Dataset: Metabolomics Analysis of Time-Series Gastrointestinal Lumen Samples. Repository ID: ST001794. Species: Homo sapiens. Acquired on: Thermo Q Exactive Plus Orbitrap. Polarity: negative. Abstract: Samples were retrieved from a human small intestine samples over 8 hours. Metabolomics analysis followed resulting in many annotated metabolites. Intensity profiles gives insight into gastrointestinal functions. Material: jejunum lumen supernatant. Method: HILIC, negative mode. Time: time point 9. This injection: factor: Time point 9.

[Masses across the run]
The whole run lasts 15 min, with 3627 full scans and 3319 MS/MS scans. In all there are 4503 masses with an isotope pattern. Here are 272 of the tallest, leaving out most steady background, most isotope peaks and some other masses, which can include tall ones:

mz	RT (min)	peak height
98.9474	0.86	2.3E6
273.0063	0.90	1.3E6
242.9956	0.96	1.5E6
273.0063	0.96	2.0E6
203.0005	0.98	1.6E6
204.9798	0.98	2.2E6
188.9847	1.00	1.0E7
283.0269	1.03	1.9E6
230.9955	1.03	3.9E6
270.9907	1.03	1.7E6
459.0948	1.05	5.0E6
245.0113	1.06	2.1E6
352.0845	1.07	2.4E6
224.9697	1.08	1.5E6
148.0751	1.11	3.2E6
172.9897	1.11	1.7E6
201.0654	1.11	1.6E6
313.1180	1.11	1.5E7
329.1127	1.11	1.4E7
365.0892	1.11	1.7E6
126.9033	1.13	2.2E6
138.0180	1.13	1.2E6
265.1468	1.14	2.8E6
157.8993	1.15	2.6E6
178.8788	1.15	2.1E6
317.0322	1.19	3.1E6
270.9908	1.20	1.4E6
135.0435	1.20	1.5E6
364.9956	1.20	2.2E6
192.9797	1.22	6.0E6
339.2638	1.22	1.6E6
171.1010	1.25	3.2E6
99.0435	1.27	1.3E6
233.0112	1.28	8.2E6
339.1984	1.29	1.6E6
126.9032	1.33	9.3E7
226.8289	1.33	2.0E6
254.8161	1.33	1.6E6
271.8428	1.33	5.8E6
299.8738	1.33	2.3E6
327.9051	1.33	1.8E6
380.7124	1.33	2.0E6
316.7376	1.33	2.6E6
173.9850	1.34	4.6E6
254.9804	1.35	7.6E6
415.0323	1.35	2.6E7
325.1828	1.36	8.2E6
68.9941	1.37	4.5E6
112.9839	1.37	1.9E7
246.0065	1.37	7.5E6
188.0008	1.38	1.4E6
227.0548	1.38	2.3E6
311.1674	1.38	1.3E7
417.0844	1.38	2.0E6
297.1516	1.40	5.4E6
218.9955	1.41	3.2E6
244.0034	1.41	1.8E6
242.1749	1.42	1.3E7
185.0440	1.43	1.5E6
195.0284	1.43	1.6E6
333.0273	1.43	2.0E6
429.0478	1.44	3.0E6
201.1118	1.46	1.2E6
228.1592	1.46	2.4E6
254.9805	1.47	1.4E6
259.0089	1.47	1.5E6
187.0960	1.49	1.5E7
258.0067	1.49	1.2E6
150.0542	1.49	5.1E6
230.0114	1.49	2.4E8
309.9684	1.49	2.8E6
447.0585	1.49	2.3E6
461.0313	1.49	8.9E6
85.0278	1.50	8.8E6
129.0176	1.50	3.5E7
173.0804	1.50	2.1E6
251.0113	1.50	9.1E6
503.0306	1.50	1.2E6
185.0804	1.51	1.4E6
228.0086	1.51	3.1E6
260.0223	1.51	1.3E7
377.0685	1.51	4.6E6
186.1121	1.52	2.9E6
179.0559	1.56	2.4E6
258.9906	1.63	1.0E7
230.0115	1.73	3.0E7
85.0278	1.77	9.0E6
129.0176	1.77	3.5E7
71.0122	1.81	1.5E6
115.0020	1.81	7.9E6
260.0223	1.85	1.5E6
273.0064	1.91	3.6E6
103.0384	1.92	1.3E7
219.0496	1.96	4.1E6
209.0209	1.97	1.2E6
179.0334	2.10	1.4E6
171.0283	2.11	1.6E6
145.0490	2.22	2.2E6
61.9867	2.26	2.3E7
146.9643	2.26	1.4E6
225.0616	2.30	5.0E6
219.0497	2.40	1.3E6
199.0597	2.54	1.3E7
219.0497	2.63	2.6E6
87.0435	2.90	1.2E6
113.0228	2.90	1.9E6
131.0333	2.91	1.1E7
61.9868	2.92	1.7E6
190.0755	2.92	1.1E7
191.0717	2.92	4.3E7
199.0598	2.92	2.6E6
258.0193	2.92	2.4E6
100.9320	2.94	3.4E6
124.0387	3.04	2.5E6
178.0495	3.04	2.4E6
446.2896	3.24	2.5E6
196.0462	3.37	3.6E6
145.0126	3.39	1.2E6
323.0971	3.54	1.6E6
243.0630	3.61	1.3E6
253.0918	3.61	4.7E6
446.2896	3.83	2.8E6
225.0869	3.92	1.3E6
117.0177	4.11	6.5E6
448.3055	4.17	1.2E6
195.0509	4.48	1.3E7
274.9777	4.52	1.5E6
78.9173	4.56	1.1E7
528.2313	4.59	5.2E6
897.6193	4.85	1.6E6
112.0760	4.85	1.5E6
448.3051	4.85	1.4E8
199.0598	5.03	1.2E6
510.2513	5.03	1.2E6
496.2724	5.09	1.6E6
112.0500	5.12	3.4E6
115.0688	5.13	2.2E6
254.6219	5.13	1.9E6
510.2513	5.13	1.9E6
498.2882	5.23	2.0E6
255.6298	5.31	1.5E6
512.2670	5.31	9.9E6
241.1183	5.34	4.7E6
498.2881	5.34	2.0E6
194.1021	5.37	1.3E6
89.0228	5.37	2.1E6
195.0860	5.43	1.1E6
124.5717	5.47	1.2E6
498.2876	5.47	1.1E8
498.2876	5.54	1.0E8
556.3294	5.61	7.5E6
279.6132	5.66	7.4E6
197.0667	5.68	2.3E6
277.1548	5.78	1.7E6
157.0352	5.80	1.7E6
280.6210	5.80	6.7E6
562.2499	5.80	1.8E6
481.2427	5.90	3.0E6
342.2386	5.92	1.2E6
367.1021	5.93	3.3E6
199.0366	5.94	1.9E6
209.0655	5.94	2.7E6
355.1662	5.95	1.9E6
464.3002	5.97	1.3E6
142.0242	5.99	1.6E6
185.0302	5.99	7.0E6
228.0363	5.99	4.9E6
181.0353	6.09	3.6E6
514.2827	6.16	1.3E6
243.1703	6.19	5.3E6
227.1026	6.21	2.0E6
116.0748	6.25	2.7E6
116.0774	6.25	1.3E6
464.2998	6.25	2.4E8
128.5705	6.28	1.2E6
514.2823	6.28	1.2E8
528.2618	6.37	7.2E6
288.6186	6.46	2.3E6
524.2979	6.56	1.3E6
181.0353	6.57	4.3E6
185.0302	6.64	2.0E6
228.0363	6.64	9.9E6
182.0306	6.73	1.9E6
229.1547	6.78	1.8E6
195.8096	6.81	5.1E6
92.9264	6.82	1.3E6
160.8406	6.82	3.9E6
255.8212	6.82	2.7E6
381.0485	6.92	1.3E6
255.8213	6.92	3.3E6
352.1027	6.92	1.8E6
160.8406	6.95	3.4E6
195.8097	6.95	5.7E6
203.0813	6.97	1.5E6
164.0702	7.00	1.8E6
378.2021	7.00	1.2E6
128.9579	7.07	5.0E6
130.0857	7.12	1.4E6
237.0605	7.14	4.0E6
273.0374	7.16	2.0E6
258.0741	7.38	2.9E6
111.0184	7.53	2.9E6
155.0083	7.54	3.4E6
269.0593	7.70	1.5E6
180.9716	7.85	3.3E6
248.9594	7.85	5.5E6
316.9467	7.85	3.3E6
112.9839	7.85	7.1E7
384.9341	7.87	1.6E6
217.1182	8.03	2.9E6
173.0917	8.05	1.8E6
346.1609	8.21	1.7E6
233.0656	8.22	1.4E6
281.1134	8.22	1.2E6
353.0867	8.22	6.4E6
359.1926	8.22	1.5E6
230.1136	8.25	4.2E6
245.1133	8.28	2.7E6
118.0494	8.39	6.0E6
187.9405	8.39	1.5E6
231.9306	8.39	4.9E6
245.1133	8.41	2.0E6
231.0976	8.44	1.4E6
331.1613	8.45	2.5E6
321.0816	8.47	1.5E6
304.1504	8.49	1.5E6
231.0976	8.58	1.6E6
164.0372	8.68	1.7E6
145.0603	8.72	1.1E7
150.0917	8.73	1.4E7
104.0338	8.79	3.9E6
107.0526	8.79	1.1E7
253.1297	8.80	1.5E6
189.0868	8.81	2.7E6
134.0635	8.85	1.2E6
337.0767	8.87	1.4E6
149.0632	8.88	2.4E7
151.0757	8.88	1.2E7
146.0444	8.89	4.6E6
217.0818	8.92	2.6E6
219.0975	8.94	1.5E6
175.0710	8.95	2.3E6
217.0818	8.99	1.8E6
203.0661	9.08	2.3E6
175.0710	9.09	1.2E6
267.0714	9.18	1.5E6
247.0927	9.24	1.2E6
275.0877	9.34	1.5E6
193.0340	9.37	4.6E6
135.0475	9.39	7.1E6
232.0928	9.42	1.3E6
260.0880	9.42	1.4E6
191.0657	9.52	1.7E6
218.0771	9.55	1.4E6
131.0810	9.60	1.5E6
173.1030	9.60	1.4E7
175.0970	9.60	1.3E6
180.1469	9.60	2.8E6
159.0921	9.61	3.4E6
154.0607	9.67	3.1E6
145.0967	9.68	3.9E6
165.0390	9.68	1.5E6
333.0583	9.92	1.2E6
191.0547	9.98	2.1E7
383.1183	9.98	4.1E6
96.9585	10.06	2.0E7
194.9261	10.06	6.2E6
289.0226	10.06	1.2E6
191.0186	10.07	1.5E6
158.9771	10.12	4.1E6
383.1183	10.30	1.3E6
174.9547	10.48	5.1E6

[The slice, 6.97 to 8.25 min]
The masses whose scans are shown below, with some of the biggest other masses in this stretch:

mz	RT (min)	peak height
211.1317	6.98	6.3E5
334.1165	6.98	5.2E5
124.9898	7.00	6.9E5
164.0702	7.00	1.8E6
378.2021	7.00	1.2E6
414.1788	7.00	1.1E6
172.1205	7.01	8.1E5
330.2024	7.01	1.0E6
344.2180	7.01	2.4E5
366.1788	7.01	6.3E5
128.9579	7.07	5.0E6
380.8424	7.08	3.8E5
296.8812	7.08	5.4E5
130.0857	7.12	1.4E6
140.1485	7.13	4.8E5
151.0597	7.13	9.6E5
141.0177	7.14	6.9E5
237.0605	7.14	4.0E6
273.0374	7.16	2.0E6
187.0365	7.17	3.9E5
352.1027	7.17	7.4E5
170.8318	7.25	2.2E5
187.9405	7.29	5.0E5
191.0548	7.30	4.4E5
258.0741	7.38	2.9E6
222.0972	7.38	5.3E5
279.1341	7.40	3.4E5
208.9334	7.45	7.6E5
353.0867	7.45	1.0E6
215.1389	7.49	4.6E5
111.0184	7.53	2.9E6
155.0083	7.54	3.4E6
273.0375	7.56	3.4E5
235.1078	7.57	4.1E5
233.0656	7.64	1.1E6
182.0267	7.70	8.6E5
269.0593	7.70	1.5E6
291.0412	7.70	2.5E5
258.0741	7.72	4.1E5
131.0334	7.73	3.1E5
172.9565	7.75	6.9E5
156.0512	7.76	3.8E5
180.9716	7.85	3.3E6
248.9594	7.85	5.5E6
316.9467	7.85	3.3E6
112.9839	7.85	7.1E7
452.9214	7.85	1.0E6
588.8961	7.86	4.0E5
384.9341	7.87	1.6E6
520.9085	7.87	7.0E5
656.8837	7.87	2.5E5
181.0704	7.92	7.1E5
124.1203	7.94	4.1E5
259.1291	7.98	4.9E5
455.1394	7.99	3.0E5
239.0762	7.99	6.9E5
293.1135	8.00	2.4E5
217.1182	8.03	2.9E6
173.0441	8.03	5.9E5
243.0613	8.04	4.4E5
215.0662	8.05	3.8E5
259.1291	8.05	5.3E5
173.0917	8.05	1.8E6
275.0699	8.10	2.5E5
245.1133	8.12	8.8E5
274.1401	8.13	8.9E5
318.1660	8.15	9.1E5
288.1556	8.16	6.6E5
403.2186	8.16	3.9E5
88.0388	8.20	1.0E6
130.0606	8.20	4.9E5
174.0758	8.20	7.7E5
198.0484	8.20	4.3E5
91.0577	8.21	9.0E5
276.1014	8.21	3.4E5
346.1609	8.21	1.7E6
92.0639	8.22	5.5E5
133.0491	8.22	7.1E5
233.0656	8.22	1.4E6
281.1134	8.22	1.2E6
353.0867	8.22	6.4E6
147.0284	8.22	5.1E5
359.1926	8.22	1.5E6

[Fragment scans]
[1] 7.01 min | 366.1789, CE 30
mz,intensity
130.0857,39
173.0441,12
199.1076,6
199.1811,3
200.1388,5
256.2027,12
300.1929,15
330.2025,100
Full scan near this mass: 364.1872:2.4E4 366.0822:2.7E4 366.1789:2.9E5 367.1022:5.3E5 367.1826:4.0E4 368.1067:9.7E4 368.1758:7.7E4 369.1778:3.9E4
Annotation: Ion C15H29ClN3O5-, likely [M+Cl]- of C15H29N3O5; structure open.

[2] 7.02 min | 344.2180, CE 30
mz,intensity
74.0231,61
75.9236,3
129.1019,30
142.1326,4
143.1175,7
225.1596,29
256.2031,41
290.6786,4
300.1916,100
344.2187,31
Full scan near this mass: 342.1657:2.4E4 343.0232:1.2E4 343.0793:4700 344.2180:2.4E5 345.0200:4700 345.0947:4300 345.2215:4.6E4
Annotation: Ion C16H30N3O5-, likely [M-H]- of C16H31N3O5; structure open.
Assigned peaks:
- 344.2187 = C16H30N3O5- (precursor)
- 225.1596 = C12H21N2O2-
- 143.1175 = C7H15N2O-
- 129.1019 = C6H13N2O-
- 74.0231 = C2H4NO2-
Candidates for C16H31N3O5 [M-H]-, with the chance of each:
- 0.08 Ile-Ile-Thr, CCC(C)C(N)C(=O)NC(C(=O)NC(C(=O)O)C(C)O)C(C)CC
- 0.05 Ile-Leu-Thr, CCC(C)C(N)C(=O)NC(CC(C)C)C(=O)NC(C(=O)O)C(C)O
- 0.05 Leu-Leu-Thr, CC(C)CC(N)C(=O)NC(CC(C)C)C(=O)NC(C(=O)O)C(C)O
- 0.05 Leu-Ile-Thr, CCC(C)C(NC(=O)C(N)CC(C)C)C(=O)NC(C(=O)O)C(C)O
- 0.77 not listed

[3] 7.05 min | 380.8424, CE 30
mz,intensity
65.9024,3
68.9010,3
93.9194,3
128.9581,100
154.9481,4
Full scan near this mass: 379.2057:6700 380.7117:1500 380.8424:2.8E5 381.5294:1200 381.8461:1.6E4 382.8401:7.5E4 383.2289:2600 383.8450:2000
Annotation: Reads as inorganic or metal-containing ion.

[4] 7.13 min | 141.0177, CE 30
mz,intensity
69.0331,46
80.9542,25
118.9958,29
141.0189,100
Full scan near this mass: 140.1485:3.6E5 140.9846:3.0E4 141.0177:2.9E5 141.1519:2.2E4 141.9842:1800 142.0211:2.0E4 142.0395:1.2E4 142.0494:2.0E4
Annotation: Ion formula probably C6H5O4-. This scan alone may not settle the call.

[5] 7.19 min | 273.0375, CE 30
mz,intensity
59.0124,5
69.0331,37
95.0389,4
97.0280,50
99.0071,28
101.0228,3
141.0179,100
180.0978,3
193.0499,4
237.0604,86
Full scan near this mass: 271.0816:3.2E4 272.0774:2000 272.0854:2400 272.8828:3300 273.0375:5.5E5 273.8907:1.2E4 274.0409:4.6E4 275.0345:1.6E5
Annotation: Ion formula probably C8H14ClO8-.
Assigned peaks:
- 237.0604 = C8H13O8- loss of HCl
- 141.0179 = C6H5O4-
- 99.0071 = C4H3O3-
- 97.0280 = C5H5O2-
- 69.0331 = C4H5O-
- 59.0124 = C2H3O2-
Candidates for C8H14O8 [M+Cl]-, with the chance of each:
- 0.21 O=C1OC(C(O)C(O)C(O)CO)C(O)C1O
- 0.11 O=C(O)C(=O)CC(O)C(O)C(O)C(O)CO
- 0.05 3,4,5-trihydroxy-6-(1,2,3-trihydroxypropyl)oxan-2-one, O=C1OC(C(O)C(O)CO)C(O)C(O)C1O
- 0.04 3-Deoxy-manno-oct-2-ulosonic acid, O=C(O)C1(O)CC(O)C(O)C(C(O)CO)O1
- 0.03 O=C(O)C1(O)CC(O)C(C(O)C(O)CO)O1
- 0.56 not listed

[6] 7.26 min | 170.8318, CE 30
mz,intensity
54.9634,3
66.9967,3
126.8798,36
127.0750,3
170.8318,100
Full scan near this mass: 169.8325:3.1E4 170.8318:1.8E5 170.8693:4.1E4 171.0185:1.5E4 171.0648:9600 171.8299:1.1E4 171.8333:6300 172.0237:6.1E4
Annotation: Reads as inorganic or metal-containing ion.

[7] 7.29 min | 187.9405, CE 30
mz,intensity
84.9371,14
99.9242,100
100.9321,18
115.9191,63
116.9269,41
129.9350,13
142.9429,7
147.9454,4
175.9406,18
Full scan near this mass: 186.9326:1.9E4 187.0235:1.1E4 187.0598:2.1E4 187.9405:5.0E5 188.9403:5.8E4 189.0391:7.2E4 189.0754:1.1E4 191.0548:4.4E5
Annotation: Reads as inorganic or metal-containing ion.

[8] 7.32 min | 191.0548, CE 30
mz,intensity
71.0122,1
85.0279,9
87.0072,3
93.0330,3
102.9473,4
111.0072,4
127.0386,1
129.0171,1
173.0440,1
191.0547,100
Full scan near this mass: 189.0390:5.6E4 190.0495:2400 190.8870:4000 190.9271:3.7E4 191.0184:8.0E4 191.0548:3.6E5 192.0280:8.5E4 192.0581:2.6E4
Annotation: Likely Quinic acid, O=C(O)C1(O)CC(O)C(O)C(O)C1 (C7H12O6, [M-H]-). Likely class: Organooxygen compounds.
Assigned peaks:
- 191.0547 = C7H11O6- (precursor)
- 173.0440 = C7H9O5- loss of H2O
- 129.0171 = C5H5O4- loss of C2H6O2
- 127.0386 = C6H7O3- loss of CH2O2 + H2O
- 111.0072 = C5H3O3-
- 93.0330 = C6H5O-
- 87.0072 = C3H3O3-
- 85.0279 = C4H5O2-
- 71.0122 = C3H3O2-
Candidates for C7H12O6 [M-H]-, with the chance of each:
- 0.87 Quinic acid, O=C(O)C1(O)CC(O)C(O)C(O)C1
- 0.13 not listed

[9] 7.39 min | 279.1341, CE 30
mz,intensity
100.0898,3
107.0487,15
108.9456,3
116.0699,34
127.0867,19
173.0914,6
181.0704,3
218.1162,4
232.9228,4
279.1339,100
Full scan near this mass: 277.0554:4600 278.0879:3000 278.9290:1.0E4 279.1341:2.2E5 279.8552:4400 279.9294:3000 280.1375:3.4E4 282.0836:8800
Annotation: Likely Tyrosyl-Valine, CC(C)C(NC(=O)C(N)Cc1ccc(O)cc1)C(=O)O or a close isomer (C14H20N2O4, [M-H]-). Likely class: Carboxylic acids and derivatives.
Assigned peaks:
- 279.1339 = C14H19N2O4- (precursor)
- 218.1162 = C13H16NO2- loss of CH3NO2
- 173.0914 = C7H13N2O3-
- 127.0867 = C6H11N2O-
- 116.0699 = C5H10NO2-
- 107.0487 = C7H7O-

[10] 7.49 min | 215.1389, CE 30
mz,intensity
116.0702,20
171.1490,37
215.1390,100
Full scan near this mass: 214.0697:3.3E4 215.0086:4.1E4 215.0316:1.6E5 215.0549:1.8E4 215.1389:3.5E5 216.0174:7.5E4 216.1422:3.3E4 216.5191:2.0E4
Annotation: Ion C10H19N2O3-, likely [M-H]- of C10H20N2O3; structure open. This scan alone may not settle the call.
Assigned peaks:
- 215.1390 = C10H19N2O3- (precursor)
- 171.1490 = C9H19N2O- loss of CO2
- 116.0702 = C5H10NO2- loss of C5H9NO
Candidates for C10H20N2O3 [M-H]-, with the chance of each:
- 0.13 Valylvaline, CC(C)C(N)C(=O)NC(C(=O)O)C(C)C
- 0.87 not listed

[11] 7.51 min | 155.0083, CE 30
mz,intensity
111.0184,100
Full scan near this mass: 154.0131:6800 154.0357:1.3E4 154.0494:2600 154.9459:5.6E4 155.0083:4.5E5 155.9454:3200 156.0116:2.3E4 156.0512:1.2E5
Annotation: Tentatively Orotic acid, O=C(O)c1cc(O)nc(O)n1 (C5H4N2O4, [M-H]-). This scan alone may not settle the call.
Assigned peaks:
- 111.0184 = C4H3N2O2- loss of CO2
Candidates for C5H4N2O4 [M-H]-, with the chance of each:
- 0.53 Orotic acid, O=C(O)c1cc(O)nc(O)n1
- 0.47 not listed

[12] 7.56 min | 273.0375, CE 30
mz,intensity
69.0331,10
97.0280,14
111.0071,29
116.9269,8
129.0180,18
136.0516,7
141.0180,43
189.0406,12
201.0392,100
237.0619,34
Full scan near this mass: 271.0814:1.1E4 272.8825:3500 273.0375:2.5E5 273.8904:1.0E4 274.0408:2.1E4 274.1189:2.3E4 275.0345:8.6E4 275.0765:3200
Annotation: Ion C8H14ClO8-, likely [M+Cl]- of C8H14O8; structure open.
Assigned peaks:
- 201.0392 = C8H9O6-
- 141.0180 = C6H5O4-
- 129.0180 = C5H5O4-
- 111.0071 = C5H3O3-
- 97.0280 = C5H5O2-
- 69.0331 = C4H5O-
Candidates for C8H14O8 [M+Cl]-, with the chance of each:
- 0.06 3,4,5-trihydroxy-6-(1,2,3-trihydroxypropyl)oxan-2-one, O=C1OC(C(O)C(O)CO)C(O)C(O)C1O
- 0.06 O=C1OC(C(O)C(O)C(O)CO)C(O)C1O
- 0.05 O=C(O)C(=O)CC(O)C(O)C(O)C(O)CO
- 0.05 1,2,3,6,7,8-hexahydroxyoctane-4,5-dione, O=C(C(=O)C(O)C(O)CO)C(O)C(O)CO
- 0.05 3-Deoxy-manno-oct-2-ulosonic acid, O=C(O)C1(O)CC(O)C(O)C(C(O)CO)O1
- 0.73 not listed

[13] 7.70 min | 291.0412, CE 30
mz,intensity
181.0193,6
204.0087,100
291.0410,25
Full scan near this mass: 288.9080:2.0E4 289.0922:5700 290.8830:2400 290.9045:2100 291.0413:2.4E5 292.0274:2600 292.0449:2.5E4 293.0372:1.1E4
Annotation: Tentatively 3-(Cystein-S-yl)paracetamol, CC(=O)Nc1ccc(O)c(SCC(N)C(=O)O)c1 (C11H14N2O4S, [M+Na-2H]-). Likely class: Carboxylic acids and derivatives. Another ion of the same compound would help confirm this.
Assigned peaks:
- 291.0410 = C11H12N2NaO4S- (precursor)
- 204.0087 = C8H7NNaO2S- loss of C3H5NO2

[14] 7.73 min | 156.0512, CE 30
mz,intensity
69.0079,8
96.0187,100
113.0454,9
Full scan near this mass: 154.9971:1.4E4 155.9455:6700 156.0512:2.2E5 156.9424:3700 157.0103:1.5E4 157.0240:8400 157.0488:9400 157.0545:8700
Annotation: Small ions: 96.0187 C3H2N3O-, 69.0079 C2HN2O-.

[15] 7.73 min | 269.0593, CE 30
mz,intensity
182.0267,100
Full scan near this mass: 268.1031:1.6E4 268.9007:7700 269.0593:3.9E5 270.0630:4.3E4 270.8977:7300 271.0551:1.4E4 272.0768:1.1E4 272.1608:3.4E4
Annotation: Elutes with scan 13, and the two masses fit one molecule, C11H14N2O4S, as [M+Na-2H]- there and [M-H]- here. Tentatively 3-(Cystein-S-yl)paracetamol, CC(=O)Nc1ccc(O)c(SCC(N)C(=O)O)c1 (C11H14N2O4S, [M-H]-). Likely class: Carboxylic acids and derivatives. This scan alone may not settle the call.
Assigned peaks:
- 182.0267 = C8H8NO2S- loss of C3H5NO2
Candidates for C11H14N2O4S [M-H]-, with the chance of each:
- 0.63 3-(Cystein-S-yl)paracetamol, CC(=O)Nc1ccc(O)c(SCC(N)C(=O)O)c1
- 0.37 not listed

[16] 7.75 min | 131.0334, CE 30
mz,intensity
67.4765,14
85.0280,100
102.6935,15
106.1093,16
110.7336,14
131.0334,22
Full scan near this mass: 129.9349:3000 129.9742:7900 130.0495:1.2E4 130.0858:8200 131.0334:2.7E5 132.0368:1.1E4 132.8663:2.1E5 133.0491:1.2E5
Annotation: Ion formula probably C5H7O4-.
Assigned peaks:
- 131.0334 = C5H7O4- (precursor)
- 85.0280 = C4H5O2- loss of CH2O2

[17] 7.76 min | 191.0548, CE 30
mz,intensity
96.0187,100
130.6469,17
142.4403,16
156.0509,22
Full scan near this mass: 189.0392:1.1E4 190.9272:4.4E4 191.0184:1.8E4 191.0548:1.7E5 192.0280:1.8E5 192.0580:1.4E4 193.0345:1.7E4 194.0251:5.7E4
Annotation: Ion formula C7H11O6-; adduct and structure open. This scan alone may not settle the call. Much of the strong signal is not assigned to this ion.

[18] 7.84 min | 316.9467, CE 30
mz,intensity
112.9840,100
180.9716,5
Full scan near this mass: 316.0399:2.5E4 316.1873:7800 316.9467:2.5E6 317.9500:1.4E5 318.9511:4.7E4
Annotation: Probably not a sample metabolite as such: salt cluster ion, C5HO6F6Na2-.

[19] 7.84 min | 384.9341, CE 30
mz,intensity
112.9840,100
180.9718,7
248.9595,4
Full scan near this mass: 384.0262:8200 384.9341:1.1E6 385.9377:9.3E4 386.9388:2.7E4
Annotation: Probably not a sample metabolite as such: salt cluster ion, C6O6F9Na2-.

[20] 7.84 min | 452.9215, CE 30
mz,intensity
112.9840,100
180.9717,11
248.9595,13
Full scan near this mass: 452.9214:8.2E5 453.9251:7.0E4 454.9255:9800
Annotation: Reads as inorganic or metal-containing ion.

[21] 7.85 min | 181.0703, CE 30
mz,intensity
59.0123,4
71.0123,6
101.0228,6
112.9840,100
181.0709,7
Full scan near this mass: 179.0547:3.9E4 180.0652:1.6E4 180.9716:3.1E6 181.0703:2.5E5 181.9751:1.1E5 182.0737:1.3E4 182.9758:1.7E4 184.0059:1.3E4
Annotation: Ion formula C6H13O6-; adduct and structure open. This scan alone may not settle the call. Much of the strong signal is not assigned to this ion. The spectrum may be mixed.

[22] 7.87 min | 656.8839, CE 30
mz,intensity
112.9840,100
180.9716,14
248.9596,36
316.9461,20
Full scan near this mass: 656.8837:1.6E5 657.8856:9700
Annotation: Reads as inorganic or metal-containing ion.

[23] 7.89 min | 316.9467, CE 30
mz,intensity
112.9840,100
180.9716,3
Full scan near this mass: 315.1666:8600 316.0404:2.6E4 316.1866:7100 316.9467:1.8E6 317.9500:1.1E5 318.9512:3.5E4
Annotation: Probably not a sample metabolite as such: salt cluster ion, C5H5O10Na4-.

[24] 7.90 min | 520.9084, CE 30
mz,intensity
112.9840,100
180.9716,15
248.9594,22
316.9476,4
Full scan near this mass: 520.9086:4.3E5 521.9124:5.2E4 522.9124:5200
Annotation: Reads as inorganic or metal-containing ion.

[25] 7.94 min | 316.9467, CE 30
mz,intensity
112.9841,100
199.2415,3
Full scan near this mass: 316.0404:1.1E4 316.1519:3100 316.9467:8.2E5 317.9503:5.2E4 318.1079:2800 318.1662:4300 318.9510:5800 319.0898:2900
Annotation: Probably not a sample metabolite as such: salt cluster ion, C5H5O10Na4-.

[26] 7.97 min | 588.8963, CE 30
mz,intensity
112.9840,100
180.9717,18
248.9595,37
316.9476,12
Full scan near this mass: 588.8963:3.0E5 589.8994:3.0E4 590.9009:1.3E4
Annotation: Reads as inorganic or metal-containing ion.

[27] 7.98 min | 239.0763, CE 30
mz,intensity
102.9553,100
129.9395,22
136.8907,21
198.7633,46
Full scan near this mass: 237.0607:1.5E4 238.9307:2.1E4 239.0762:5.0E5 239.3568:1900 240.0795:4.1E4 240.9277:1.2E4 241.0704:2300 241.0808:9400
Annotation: Ion formula probably C8H15O8-. Much of the strong signal is not assigned to this ion.

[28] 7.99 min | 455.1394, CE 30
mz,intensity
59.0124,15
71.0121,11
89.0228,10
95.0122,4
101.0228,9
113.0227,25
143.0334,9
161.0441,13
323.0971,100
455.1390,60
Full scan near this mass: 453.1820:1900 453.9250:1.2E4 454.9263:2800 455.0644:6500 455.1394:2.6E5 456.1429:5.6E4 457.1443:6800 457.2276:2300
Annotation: Ion formula probably C17H27O14-.
Assigned peaks:
- 455.1390 = C17H27O14- (precursor)
- 323.0971 = C12H19O10-
- 161.0441 = C6H9O5-
- 143.0334 = C6H7O4-
- 113.0227 = C5H5O3-
- 101.0228 = C4H5O3-
- 89.0228 = C3H5O3-
- 71.0121 = C3H3O2-
- 59.0124 = C2H3O2-

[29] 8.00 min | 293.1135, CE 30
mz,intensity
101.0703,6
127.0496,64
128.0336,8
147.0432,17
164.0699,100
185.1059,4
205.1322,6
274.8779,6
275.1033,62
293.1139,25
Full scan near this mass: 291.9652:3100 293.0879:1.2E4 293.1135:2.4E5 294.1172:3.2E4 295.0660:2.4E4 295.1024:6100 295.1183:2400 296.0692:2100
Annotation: Likely 4-amino-4-[(1-carboxy-2-phenylethyl)carbamoyl]butanoic acid, NC(CCC(=O)O)C(=O)NC(Cc1ccccc1)C(=O)O or a close isomer (C14H18N2O5, [M-H]-). Likely class: Carboxylic acids and derivatives.
Assigned peaks:
- 293.1139 = C14H17N2O5- (precursor)
- 205.1322 = C12H17N2O- loss of C2O4
- 185.1059 = C12H13N2-
- 164.0699 = C9H10NO2-
- 147.0432 = C9H7O2-
- 128.0336 = C5H6NO3-
- 127.0496 = C5H7N2O2-
- 101.0703 = C4H9N2O-

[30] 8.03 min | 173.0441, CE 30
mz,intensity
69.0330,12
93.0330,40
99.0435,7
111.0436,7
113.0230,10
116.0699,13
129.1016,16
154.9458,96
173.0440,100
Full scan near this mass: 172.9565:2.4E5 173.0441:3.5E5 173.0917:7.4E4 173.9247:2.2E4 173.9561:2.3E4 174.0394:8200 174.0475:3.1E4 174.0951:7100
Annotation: Ion formula C7H9O5-; adduct and structure open.

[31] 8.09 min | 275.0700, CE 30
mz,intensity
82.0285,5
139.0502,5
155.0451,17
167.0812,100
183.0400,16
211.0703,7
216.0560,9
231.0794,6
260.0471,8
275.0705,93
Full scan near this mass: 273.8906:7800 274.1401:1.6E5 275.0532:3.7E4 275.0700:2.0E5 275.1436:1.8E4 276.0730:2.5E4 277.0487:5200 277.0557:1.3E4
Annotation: Tentative formulas, best first: C10H15N2O5S-, score 0.83. The first would be C10H16N2O5S as [M-H]-. Assuming C10H15N2O5S-: peaks explained: 231.0794 C9H15N2O3S-, 211.0703 C9H11N2O4-, 183.0400 C7H7N2O4-, 167.0812 C8H11N2O2-, 155.0451 C6H7N2O3-, 139.0502 C6H7N2O2-, 82.0285 C4H4NO-.

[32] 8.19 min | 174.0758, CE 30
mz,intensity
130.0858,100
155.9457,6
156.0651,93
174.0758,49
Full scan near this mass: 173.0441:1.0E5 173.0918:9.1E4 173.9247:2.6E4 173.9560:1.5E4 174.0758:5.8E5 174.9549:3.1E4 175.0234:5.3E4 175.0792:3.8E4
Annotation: Ion C7H12NO4-, likely [M-H]- of C7H13NO4; structure open. Likely class: Carboxylic acids and derivatives.
Assigned peaks:
- 174.0758 = C7H12NO4- (precursor)
- 156.0651 = C7H10NO3- loss of H2O
- 130.0858 = C6H12NO2- loss of CO2
Candidates for C7H13NO4 [M-H]-, with the chance of each:
- 0.28 2-(dimethylamino)pentanedioic acid, CN(C)C(CCC(=O)O)C(=O)O
- 0.10 2-(ethylamino)pentanedioic acid, CCNC(CCC(=O)O)C(=O)O
- 0.62 not listed

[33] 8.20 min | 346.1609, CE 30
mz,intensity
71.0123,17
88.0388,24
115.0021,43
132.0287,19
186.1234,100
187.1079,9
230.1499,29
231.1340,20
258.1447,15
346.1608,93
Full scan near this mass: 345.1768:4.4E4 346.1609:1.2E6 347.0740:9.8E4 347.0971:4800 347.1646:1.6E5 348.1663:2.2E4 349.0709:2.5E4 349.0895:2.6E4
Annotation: Ion formula C14H24N3O7-; adduct and structure open. Likely class: Polypeptides.
Assigned peaks:
- 346.1608 = C14H24N3O7- (precursor)
- 231.1340 = C10H19N2O4-
- 187.1079 = C8H15N2O3-
- 186.1234 = C8H16N3O2-
- 132.0287 = C4H6NO4-
- 115.0021 = C4H3O4-
- 88.0388 = C3H6NO2-
- 71.0123 = C3H3O2-

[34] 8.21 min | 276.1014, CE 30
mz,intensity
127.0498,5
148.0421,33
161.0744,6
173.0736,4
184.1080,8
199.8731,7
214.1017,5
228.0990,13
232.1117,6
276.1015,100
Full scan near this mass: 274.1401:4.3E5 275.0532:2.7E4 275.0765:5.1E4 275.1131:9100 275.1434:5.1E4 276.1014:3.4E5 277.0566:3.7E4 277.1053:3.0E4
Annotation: Ion C10H18N3O4S-, likely [M-H]- of C10H19N3O4S; structure open. Likely class: Carboxylic acids and derivatives.
Assigned peaks:
- 276.1015 = C10H18N3O4S- (precursor)
- 232.1117 = C9H18N3O2S- loss of CO2
- 184.1080 = C8H14N3O2- loss of C2H4O2S
- 173.0736 = C7H13N2OS-
- 161.0744 = C6H13N2OS-
- 148.0421 = C5H10NO2S-
- 127.0498 = C5H7N2O2-
Candidates for C10H19N3O4S [M-H]-, with the chance of each:
- 0.49 Gln-Met, CSCCC(NC(=O)C(N)CCC(N)=O)C(=O)O
- 0.51 not listed

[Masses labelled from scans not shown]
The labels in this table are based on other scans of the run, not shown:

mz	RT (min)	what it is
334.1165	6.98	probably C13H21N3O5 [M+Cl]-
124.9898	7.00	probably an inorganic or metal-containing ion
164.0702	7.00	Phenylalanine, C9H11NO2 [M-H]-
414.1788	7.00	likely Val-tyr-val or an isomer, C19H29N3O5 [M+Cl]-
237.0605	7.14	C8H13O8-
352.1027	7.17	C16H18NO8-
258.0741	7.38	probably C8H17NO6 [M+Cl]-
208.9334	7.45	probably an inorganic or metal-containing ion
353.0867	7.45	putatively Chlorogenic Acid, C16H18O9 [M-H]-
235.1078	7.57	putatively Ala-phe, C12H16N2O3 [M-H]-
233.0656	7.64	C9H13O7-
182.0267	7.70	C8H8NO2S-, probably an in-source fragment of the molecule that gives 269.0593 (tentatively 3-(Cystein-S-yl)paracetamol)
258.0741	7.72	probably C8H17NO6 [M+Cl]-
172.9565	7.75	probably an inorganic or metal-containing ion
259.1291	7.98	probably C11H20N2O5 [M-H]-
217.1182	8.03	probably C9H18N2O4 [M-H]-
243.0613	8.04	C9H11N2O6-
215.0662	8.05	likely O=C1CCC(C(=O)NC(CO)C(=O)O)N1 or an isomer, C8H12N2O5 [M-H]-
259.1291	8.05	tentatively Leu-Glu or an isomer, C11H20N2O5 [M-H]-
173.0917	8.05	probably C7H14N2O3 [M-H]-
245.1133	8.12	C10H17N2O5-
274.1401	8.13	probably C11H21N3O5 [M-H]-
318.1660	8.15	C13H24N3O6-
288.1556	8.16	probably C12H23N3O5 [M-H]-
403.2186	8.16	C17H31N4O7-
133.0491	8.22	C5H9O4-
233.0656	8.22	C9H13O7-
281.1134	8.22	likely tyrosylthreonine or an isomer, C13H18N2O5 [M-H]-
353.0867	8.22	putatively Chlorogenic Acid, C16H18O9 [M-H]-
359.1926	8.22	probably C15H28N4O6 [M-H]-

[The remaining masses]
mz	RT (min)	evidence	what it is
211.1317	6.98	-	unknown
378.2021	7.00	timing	probably [M-H]- of the molecule that gives 414.1788 (likely Val-tyr-val or an isomer)
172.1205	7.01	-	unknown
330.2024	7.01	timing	probably [M-H]- of the molecule that gives 366.1788 (C15H29N3O5)
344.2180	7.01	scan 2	probably C16H31N3O5 [M-H]-
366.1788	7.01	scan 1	probably C15H29N3O5 [M+Cl]-
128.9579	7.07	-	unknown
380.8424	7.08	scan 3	probably an inorganic or metal-containing ion
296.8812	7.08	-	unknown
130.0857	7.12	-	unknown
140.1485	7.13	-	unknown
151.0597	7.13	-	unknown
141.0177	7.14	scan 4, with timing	C6H5O4-, probably an in-source fragment of the molecule that gives 273.0374 (tentatively C8H14ClO8-)
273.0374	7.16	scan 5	tentatively C8H14ClO8-
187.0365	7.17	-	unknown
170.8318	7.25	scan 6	probably an inorganic or metal-containing ion
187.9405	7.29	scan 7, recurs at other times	probably an inorganic or metal-containing ion (perhaps background, or a peak's tail)
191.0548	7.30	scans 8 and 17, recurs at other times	likely Quinic acid, C7H12O6 [M-H]- (perhaps background, or a peak's tail)
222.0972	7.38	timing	probably [M-H]- of the molecule that gives 258.0741 (C8H17NO6)
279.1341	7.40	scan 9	likely Tyrosyl-Valine or an isomer, C14H20N2O4 [M-H]-
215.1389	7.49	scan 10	probably C10H20N2O3 [M-H]-
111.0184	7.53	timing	probably an in-source fragment of the molecule that gives 155.0083 (tentatively Orotic acid)
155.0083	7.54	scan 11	tentatively Orotic acid, C5H4N2O4 [M-H]-
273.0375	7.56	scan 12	probably C8H14O8 [M+Cl]-
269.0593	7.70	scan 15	tentatively 3-(Cystein-S-yl)paracetamol, C11H14N2O4S [M-H]-
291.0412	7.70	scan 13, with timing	probably [M+Na-2H]- of the molecule that gives 269.0593 (tentatively 3-(Cystein-S-yl)paracetamol)
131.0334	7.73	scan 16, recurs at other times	tentatively C5H7O4- (perhaps background, or a peak's tail)
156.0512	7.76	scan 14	unknown
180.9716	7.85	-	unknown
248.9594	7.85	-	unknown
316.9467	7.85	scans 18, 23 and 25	probably a salt cluster ion
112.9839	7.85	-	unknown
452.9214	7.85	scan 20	probably an inorganic or metal-containing ion
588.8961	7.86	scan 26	probably an inorganic or metal-containing ion
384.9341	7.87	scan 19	probably a salt cluster ion
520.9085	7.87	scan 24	probably an inorganic or metal-containing ion
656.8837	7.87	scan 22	probably an inorganic or metal-containing ion
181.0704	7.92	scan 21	probably C6H13O6- (the spectrum may be mixed)
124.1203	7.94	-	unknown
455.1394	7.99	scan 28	tentatively C17H27O14-
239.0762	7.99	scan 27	tentatively C8H15O8- (the spectrum may be mixed)
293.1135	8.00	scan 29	likely 4-amino-4-[(1-carboxy-2-phenylethyl)carbamoyl]butanoic acid or an isomer, C14H18N2O5 [M-H]-
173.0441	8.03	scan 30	probably C7H9O5-
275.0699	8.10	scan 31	unknown
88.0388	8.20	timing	probably an in-source fragment of the molecule that gives 346.1609 (C14H24N3O7-)
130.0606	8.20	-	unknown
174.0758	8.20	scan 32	probably C7H13NO4 [M-H]-
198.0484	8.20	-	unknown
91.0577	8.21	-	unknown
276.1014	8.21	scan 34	probably C10H19N3O4S [M-H]-
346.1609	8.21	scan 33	C14H24N3O7-
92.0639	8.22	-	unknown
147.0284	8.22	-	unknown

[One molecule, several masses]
- At 7.00 min, 2 masses probably come from one molecule, likely Val-tyr-val or an isomer (C19H29N3O5): 414.1788 [M+Cl]- and 378.2021 [M-H]-.
- At 7.01 min, 2 masses probably come from one molecule, C15H29N3O5: 366.1788 [M+Cl]- and 330.2024 [M-H]-.
- At 7.38 min, 2 masses probably come from one molecule, C8H17NO6: 258.0741 [M+Cl]- and 222.0972 [M-H]-.
- At 7.54 min, 2 masses probably come from one molecule, tentatively Orotic acid (C5H4N2O4): 155.0083 [M-H]- and 111.0184 fragment.
- At 7.70 min, 3 masses probably come from one molecule, tentatively 3-(Cystein-S-yl)paracetamol (C11H14N2O4S): 269.0593 [M-H]-, 291.0412 [M+Na-2H]- and 182.0267 fragment.